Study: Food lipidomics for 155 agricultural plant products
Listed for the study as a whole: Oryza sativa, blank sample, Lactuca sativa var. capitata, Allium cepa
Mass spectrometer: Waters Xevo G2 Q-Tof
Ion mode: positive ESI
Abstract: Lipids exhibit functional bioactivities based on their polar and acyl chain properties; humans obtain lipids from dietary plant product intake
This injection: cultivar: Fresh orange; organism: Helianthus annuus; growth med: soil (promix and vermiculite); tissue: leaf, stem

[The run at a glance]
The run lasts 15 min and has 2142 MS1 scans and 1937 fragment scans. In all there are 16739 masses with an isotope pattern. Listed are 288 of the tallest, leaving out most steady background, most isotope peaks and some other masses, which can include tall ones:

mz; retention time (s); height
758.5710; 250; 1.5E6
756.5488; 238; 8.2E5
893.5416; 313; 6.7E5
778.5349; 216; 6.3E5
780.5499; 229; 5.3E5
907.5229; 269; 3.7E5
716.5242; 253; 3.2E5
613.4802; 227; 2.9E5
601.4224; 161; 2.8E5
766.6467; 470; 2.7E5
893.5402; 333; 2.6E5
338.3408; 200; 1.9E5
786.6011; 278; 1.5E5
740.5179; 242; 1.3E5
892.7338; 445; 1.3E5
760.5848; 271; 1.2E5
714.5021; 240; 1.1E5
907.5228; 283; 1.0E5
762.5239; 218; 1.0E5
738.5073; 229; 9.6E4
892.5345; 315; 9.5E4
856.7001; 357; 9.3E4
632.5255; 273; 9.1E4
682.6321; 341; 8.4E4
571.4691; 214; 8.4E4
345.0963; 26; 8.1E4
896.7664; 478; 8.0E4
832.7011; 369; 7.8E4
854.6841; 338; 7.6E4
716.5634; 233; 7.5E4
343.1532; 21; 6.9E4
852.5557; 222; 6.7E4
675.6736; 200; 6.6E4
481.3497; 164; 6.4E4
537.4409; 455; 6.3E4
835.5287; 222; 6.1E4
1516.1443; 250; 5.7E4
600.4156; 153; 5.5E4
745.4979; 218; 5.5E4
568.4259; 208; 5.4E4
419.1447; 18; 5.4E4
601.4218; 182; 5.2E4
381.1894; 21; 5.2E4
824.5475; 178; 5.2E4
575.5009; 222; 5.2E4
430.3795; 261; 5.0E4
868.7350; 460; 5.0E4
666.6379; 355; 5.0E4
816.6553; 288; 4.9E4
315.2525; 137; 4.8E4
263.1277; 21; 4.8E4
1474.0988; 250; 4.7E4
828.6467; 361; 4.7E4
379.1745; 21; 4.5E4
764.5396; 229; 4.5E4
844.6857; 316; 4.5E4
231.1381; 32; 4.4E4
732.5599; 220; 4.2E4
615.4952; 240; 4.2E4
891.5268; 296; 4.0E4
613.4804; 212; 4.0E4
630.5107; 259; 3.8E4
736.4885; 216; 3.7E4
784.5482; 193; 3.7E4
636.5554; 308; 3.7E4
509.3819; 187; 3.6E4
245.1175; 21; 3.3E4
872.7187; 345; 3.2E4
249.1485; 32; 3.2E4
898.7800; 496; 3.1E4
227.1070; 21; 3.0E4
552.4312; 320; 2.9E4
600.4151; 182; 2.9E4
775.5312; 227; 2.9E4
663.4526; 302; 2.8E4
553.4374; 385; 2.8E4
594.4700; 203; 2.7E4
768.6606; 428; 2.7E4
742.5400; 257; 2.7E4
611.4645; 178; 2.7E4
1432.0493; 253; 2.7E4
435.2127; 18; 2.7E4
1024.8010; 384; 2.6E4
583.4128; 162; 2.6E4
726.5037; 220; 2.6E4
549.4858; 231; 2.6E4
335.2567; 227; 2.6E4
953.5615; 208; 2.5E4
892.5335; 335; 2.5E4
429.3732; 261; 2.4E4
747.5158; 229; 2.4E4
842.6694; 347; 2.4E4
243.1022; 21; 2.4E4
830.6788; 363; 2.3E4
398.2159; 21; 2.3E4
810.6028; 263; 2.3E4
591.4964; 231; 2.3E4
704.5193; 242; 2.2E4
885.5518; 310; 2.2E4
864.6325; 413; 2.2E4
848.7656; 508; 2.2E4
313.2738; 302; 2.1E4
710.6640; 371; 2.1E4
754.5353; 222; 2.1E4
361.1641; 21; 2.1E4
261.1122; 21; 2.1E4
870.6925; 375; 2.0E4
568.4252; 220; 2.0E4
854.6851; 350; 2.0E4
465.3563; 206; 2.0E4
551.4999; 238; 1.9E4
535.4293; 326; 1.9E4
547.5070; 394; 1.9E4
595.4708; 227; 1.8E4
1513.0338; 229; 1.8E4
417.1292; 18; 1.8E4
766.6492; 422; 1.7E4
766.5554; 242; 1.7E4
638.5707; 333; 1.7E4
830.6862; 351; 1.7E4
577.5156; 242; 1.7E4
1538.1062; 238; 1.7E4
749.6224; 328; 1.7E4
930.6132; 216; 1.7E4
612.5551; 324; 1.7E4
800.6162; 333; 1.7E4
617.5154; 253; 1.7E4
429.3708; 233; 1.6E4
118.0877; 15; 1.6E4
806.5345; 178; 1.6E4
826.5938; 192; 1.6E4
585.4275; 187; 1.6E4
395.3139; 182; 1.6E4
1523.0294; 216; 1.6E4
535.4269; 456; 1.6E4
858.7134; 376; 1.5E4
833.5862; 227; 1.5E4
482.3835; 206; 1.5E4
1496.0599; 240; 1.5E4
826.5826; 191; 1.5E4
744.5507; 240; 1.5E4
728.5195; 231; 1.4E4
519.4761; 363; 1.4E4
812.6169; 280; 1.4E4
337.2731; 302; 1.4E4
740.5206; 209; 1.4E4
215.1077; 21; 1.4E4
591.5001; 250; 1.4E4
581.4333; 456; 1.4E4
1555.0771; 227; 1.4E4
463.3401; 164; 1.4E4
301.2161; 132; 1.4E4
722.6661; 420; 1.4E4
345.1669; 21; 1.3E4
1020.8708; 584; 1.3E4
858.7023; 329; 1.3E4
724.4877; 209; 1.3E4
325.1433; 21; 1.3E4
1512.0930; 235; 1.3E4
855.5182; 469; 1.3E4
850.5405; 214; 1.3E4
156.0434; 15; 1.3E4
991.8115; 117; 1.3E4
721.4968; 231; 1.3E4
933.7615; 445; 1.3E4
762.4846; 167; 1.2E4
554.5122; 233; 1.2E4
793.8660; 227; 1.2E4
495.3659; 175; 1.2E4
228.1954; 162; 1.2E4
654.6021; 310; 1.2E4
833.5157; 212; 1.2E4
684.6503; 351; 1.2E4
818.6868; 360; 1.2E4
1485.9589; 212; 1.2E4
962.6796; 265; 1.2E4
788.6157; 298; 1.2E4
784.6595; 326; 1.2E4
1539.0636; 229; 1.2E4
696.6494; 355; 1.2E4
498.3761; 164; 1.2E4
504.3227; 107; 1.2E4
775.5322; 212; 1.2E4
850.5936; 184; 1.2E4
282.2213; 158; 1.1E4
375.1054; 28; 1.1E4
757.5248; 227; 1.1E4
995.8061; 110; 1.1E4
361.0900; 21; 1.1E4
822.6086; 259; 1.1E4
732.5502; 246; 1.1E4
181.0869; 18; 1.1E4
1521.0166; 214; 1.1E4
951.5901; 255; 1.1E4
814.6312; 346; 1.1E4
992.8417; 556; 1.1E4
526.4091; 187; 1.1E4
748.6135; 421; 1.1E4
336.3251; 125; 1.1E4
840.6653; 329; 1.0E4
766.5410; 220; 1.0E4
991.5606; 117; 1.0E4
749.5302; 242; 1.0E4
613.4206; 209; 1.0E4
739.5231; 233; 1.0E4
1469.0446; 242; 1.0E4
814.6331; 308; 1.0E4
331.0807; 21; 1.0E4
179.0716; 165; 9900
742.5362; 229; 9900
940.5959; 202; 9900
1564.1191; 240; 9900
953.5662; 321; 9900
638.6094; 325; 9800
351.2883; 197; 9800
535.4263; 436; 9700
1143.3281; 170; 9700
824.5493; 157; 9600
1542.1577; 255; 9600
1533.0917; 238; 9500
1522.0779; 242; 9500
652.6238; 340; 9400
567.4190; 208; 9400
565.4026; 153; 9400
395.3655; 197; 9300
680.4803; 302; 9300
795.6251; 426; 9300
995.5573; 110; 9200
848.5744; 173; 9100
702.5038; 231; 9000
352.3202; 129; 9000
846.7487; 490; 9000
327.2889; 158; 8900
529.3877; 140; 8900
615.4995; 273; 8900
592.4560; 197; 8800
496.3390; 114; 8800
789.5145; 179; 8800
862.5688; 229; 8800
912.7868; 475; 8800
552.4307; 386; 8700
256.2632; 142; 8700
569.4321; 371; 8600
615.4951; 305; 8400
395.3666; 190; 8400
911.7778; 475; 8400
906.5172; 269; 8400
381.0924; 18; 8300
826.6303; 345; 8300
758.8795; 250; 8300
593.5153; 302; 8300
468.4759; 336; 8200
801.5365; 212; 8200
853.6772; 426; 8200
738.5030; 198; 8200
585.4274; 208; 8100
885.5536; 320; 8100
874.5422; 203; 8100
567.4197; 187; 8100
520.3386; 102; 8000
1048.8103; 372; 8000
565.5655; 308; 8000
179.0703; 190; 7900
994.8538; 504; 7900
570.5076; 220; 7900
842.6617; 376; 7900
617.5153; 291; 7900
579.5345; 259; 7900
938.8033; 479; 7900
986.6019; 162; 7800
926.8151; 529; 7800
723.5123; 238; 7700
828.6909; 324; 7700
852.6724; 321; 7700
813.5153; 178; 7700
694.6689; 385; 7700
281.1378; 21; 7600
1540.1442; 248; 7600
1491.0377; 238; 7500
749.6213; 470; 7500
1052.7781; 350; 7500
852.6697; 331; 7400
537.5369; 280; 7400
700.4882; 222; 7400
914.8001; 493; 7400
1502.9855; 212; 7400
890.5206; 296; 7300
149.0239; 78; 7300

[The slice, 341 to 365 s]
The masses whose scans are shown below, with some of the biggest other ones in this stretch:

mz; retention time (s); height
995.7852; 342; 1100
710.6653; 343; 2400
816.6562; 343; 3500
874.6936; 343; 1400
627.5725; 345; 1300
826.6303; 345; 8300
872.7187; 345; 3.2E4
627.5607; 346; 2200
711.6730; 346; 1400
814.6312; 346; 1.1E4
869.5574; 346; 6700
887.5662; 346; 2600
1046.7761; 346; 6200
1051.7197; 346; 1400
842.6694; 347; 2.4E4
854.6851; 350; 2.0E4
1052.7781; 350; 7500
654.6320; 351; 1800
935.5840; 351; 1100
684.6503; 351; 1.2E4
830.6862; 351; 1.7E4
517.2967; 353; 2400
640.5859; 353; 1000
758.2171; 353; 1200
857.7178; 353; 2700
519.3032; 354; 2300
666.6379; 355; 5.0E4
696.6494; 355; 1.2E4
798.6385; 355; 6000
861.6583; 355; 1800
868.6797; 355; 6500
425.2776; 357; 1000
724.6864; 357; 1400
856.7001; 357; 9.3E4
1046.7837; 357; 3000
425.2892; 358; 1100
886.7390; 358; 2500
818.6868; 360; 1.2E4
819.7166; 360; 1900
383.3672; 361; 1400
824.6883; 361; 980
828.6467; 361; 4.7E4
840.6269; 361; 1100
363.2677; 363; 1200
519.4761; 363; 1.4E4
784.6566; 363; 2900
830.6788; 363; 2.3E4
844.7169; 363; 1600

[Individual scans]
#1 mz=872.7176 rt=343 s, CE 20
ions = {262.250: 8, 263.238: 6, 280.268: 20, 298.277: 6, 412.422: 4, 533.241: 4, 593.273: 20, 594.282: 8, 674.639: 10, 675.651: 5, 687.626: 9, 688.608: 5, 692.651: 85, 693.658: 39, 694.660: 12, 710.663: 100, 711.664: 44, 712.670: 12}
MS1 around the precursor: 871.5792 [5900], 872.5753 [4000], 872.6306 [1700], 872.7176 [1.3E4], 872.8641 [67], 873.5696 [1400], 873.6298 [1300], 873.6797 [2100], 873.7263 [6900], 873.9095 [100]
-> Assigned ions: 710.663 C44H88NO5+, 692.651 C44H86NO4+. C50H98NO10+; most likely C50H97NO10 as [M+H]+. No structure assigned. Estimated probability 0.98. Likely class: Sphingolipids.

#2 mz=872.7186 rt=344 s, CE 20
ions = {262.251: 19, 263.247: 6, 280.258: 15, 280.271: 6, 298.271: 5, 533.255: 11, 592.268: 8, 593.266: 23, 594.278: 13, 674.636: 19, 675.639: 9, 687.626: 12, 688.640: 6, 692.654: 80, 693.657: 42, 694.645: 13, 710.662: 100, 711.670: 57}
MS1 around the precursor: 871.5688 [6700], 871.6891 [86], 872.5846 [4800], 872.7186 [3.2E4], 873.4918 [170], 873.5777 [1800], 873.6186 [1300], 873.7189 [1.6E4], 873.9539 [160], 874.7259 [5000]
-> C50H98NO10+; most likely C50H97NO10 as [M+H]+. No structure assigned. Estimated probability 0.97. Likely class: Sphingolipids.

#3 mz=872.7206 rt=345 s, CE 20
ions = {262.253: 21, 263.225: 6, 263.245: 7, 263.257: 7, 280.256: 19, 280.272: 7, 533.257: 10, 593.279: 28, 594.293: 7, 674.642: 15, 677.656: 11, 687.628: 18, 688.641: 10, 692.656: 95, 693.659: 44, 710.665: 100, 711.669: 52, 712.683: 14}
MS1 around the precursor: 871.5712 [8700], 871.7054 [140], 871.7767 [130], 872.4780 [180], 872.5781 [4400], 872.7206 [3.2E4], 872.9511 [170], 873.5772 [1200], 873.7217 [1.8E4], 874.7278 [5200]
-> C50H98NO10+; most likely C50H97NO10 as [M+H]+. No structure assigned. Estimated probability 0.94. Likely class: Sphingolipids.

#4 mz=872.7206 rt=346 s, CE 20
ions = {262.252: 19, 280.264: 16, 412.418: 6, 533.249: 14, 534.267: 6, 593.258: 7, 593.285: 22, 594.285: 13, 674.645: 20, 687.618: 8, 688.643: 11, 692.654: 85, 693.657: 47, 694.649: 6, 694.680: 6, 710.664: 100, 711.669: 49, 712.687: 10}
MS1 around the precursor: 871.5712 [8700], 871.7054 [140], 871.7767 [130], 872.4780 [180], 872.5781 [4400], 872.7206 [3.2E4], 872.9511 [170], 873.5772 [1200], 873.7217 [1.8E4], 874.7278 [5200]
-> C50H98NO10+; most likely C50H97NO10 as [M+H]+. No structure assigned. Estimated probability 0.95. Likely class: Sphingolipids.

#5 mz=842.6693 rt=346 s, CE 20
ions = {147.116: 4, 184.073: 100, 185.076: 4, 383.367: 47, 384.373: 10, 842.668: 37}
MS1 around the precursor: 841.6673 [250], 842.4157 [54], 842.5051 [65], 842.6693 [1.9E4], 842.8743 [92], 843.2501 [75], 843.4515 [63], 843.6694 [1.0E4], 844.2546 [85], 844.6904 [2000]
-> C48H93NO8P+; most likely C48H92NO8P as [M+H]+. No structure assigned. Estimated probability 0.92. Likely class: Glycerophospholipids. A better scan would help confirm this.

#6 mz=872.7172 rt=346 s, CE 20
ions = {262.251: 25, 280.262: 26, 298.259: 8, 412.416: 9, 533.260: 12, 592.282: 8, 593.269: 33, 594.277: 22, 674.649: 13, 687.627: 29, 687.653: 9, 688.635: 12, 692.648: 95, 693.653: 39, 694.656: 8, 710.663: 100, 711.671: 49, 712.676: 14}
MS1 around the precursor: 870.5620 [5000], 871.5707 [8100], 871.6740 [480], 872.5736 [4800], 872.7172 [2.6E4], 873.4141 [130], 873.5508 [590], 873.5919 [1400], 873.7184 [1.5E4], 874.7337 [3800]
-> Peaks explained: 711.671 C48H87O3+, 710.663 C44H88NO5+, 280.262 C18H34NO+. C50H98NO10+; most likely C50H97NO10 as [M+H]+. No structure assigned. Estimated probability 0.90. Likely class: Sphingolipids.

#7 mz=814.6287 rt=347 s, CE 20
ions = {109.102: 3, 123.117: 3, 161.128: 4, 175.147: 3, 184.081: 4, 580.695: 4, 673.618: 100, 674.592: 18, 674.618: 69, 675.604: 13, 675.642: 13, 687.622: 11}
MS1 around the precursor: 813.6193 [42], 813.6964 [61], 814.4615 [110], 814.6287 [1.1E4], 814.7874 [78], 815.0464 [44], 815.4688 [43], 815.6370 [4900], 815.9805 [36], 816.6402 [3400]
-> phosphatidylethanolamine; PE 41:2; C46H88NO8P; [M+H]+. Sum composition; the individual chains are not resolved.

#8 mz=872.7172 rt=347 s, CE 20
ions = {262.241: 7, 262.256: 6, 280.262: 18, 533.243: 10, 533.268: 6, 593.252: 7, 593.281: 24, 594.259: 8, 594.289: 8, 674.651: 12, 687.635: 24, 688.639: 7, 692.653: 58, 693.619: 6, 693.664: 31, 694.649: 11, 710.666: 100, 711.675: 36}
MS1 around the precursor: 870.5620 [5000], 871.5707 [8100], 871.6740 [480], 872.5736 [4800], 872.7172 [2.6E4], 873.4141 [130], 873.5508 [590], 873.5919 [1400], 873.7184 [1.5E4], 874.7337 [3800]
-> Assigned ions: 710.666 C44H88NO5+, 692.653 C44H86NO4+, 280.262 C18H34NO+. C50H98NO10+; most likely C50H97NO10 as [M+H]+. No structure assigned. Estimated probability 0.93. Likely class: Sphingolipids.

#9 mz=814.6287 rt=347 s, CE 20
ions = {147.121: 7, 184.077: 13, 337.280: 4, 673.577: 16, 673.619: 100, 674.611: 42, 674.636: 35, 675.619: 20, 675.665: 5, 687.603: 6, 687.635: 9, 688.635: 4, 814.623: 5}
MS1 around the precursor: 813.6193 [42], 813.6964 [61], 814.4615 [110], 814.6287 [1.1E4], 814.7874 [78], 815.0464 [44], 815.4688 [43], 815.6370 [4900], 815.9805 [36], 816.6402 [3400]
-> Fragments are those of a phosphatidylethanolamine. Mass fits PE 41:2, C46H88NO8P, as [M+H]+. Only the total of carbons and double bonds is known.

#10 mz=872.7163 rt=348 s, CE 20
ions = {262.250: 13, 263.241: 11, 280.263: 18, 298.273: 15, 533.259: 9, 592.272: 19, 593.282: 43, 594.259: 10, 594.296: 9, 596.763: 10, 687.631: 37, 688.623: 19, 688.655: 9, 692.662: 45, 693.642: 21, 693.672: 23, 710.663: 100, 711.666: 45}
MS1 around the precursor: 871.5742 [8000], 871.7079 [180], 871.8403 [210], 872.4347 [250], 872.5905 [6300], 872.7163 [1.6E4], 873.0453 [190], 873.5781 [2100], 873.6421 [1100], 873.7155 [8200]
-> Mass differences fit C6H10O5 to 710.663. C50H98NO10+; most likely C50H97NO10 as [M+H]+. No structure assigned. Estimated probability 0.92. Likely class: Sphingolipids. A better scan would help confirm this.

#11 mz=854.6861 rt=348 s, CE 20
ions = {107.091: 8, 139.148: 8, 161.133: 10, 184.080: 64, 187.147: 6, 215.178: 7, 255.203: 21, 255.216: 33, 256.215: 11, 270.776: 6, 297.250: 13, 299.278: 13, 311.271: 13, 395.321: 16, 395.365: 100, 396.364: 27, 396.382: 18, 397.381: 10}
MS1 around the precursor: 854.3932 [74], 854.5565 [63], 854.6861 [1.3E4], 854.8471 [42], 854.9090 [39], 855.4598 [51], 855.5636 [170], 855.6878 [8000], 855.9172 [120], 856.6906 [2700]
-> Fragments: 396.382 C25H50NO2+, 396.364 C28H46N+, 395.365 C29H47+, 184.080 C5H14NO6+. Tentative composition C53H92NO7+. Estimated probability 0.84. Likely class: Steroids and steroid derivatives.

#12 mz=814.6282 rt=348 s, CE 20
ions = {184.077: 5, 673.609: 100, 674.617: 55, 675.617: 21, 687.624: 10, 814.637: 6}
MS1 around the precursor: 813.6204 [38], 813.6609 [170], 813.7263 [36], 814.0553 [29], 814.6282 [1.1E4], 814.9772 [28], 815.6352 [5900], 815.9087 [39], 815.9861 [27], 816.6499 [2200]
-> Level 3: PE 41:2 | C46H88NO8P | [M+H]+.

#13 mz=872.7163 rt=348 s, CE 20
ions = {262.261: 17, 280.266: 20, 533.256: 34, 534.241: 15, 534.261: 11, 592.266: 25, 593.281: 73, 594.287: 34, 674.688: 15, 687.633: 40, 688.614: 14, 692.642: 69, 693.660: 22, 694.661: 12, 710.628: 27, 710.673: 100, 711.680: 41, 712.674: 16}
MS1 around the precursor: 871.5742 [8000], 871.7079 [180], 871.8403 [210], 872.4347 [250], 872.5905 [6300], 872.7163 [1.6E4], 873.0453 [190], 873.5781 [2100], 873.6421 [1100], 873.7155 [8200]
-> C50H98NO10+; most likely C50H97NO10 as [M+H]+. No structure assigned. Estimated probability 0.86. Likely class: Sphingolipids. A better scan would help confirm this.

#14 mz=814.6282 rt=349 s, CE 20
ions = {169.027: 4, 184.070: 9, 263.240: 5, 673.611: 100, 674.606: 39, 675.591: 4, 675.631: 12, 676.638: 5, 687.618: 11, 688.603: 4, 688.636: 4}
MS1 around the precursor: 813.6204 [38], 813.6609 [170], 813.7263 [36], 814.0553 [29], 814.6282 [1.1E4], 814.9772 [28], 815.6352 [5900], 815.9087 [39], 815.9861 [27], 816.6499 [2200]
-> Ion formula C46H89NO8P+; adduct and structure open. Estimated probability 0.98. Likely class: Glycerophospholipids.

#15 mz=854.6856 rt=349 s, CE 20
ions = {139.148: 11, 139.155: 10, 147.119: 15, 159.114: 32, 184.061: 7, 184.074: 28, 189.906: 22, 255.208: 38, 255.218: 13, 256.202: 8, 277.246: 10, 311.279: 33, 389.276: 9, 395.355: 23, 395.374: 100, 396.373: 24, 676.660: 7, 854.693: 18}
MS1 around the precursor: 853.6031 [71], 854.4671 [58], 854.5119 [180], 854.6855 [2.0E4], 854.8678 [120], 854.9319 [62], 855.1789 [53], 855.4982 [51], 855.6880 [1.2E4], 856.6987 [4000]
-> Assigned ions: 255.208 C19H27+, 139.148 C10H19+. Tentative composition C53H92NO7+. Estimated probability 0.75. Likely class: Steroids and steroid derivatives.

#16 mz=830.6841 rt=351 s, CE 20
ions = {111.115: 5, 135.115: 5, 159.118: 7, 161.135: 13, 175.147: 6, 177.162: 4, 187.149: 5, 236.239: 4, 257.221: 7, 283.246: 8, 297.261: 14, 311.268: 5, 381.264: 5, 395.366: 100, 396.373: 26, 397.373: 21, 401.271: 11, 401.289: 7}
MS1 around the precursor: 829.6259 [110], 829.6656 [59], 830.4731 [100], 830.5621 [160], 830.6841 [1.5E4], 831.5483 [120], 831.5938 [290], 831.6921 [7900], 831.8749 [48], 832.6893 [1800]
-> Assigned product ions: 401.271 C25H37O4+, 395.366 C29H47+. Ion formula C51H92NO7+; adduct and structure open. Estimated probability 0.98. Likely class: Steroids and steroid derivatives.

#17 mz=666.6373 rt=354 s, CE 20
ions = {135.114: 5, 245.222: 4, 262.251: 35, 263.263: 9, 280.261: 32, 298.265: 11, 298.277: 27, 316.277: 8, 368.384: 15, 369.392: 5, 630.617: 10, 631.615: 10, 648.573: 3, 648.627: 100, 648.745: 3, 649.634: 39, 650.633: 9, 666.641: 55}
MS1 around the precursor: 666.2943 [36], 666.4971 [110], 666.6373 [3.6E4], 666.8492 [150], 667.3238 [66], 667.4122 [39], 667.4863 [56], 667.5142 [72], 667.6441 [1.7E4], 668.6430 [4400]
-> Ion formula C42H84NO4+; adduct and structure open. Estimated probability 1.00. Likely class: Sphingolipids.

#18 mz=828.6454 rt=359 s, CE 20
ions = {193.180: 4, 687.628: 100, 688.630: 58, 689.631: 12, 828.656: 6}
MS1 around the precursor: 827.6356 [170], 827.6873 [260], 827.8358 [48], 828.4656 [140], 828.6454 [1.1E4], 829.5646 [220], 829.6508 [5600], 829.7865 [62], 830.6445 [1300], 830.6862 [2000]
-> Fragments are those of a phosphatidylethanolamine. Mass fits PE 42:2, C47H90NO8P, as [M+H]+. Sum composition; the individual chains are not resolved.

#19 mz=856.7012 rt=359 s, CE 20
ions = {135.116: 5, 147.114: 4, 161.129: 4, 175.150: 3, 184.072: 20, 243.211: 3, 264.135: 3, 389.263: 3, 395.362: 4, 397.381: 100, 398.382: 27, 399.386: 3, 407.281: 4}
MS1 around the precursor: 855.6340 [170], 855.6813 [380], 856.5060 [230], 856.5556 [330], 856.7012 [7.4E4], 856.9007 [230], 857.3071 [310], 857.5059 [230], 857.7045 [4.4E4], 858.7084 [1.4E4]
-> Fragments: 397.381 C29H49+, 135.116 C10H15+. Ion formula C53H94NO7+; adduct and structure open. Estimated probability 0.99. Likely class: Steroids and steroid derivatives.

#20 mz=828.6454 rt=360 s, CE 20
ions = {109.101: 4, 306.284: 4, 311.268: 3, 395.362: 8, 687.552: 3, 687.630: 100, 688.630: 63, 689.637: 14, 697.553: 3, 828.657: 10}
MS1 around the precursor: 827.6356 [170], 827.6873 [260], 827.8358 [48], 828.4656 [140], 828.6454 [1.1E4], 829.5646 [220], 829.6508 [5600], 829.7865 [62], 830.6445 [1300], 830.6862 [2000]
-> Level 3: PE 42:2 | C47H90NO8P | [M+H]+. Sum composition; the individual chains are not resolved.

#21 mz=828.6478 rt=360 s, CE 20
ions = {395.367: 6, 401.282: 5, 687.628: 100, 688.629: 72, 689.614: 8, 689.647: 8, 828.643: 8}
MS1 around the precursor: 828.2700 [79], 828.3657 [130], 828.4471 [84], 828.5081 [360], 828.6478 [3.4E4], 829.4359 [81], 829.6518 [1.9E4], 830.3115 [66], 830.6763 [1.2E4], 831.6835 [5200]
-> [M+H]+ of PE 42:2, C47H90NO8P (rule-based lipid annotation). Sum composition; the individual chains are not resolved.

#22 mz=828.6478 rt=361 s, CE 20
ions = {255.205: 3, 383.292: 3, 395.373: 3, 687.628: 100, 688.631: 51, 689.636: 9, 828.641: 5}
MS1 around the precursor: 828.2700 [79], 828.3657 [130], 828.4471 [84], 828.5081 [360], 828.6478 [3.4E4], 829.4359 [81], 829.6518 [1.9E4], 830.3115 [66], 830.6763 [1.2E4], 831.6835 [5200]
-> Level 3: PE 42:2 | C47H90NO8P | [M+H]+.

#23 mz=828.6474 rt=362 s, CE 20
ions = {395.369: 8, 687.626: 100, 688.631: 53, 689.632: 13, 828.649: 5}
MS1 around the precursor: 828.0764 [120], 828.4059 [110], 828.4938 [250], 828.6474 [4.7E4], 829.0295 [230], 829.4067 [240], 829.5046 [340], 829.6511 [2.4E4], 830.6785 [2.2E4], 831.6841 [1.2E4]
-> phosphatidylethanolamine; PE 42:2; C47H90NO8P; [M+H]+. Only the total of carbons and double bonds is known.

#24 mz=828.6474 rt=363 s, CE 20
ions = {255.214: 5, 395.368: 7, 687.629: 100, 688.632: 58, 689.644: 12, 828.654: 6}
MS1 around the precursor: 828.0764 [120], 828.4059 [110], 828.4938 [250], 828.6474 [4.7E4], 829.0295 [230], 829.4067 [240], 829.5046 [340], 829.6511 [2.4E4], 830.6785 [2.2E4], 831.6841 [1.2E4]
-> phosphatidylethanolamine; PE 42:2; C47H90NO8P; [M+H]+.

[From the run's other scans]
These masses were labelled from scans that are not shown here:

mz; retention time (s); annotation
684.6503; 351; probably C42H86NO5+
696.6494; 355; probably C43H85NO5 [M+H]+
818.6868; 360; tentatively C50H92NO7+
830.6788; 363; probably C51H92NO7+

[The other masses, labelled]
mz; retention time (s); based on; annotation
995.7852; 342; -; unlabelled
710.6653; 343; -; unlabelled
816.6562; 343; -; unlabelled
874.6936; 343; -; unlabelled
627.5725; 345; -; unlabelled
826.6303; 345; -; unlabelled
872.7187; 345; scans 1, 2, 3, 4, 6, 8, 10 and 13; probably C50H97NO10 [M+H]+
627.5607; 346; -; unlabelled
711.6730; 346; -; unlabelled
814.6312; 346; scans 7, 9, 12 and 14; PE 41:2, C46H88NO8P [M+H]+
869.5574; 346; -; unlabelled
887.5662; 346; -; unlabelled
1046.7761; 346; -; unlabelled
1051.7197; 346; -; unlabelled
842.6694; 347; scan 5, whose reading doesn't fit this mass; unlabelled
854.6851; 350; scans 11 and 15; tentatively C53H92NO7+
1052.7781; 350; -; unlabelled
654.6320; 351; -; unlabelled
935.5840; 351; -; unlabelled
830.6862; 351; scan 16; C51H92NO7+
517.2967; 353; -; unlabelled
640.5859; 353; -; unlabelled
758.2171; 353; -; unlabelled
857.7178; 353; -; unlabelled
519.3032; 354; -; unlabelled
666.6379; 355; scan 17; C42H84NO4+
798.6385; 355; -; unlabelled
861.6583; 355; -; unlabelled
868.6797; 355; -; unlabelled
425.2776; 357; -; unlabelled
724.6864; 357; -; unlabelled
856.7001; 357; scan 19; C53H94NO7+
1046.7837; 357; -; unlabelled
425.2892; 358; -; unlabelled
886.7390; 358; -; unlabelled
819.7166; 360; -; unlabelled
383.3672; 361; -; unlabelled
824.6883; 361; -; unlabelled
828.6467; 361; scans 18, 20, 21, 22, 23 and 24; PE 42:2, C47H90NO8P [M+H]+
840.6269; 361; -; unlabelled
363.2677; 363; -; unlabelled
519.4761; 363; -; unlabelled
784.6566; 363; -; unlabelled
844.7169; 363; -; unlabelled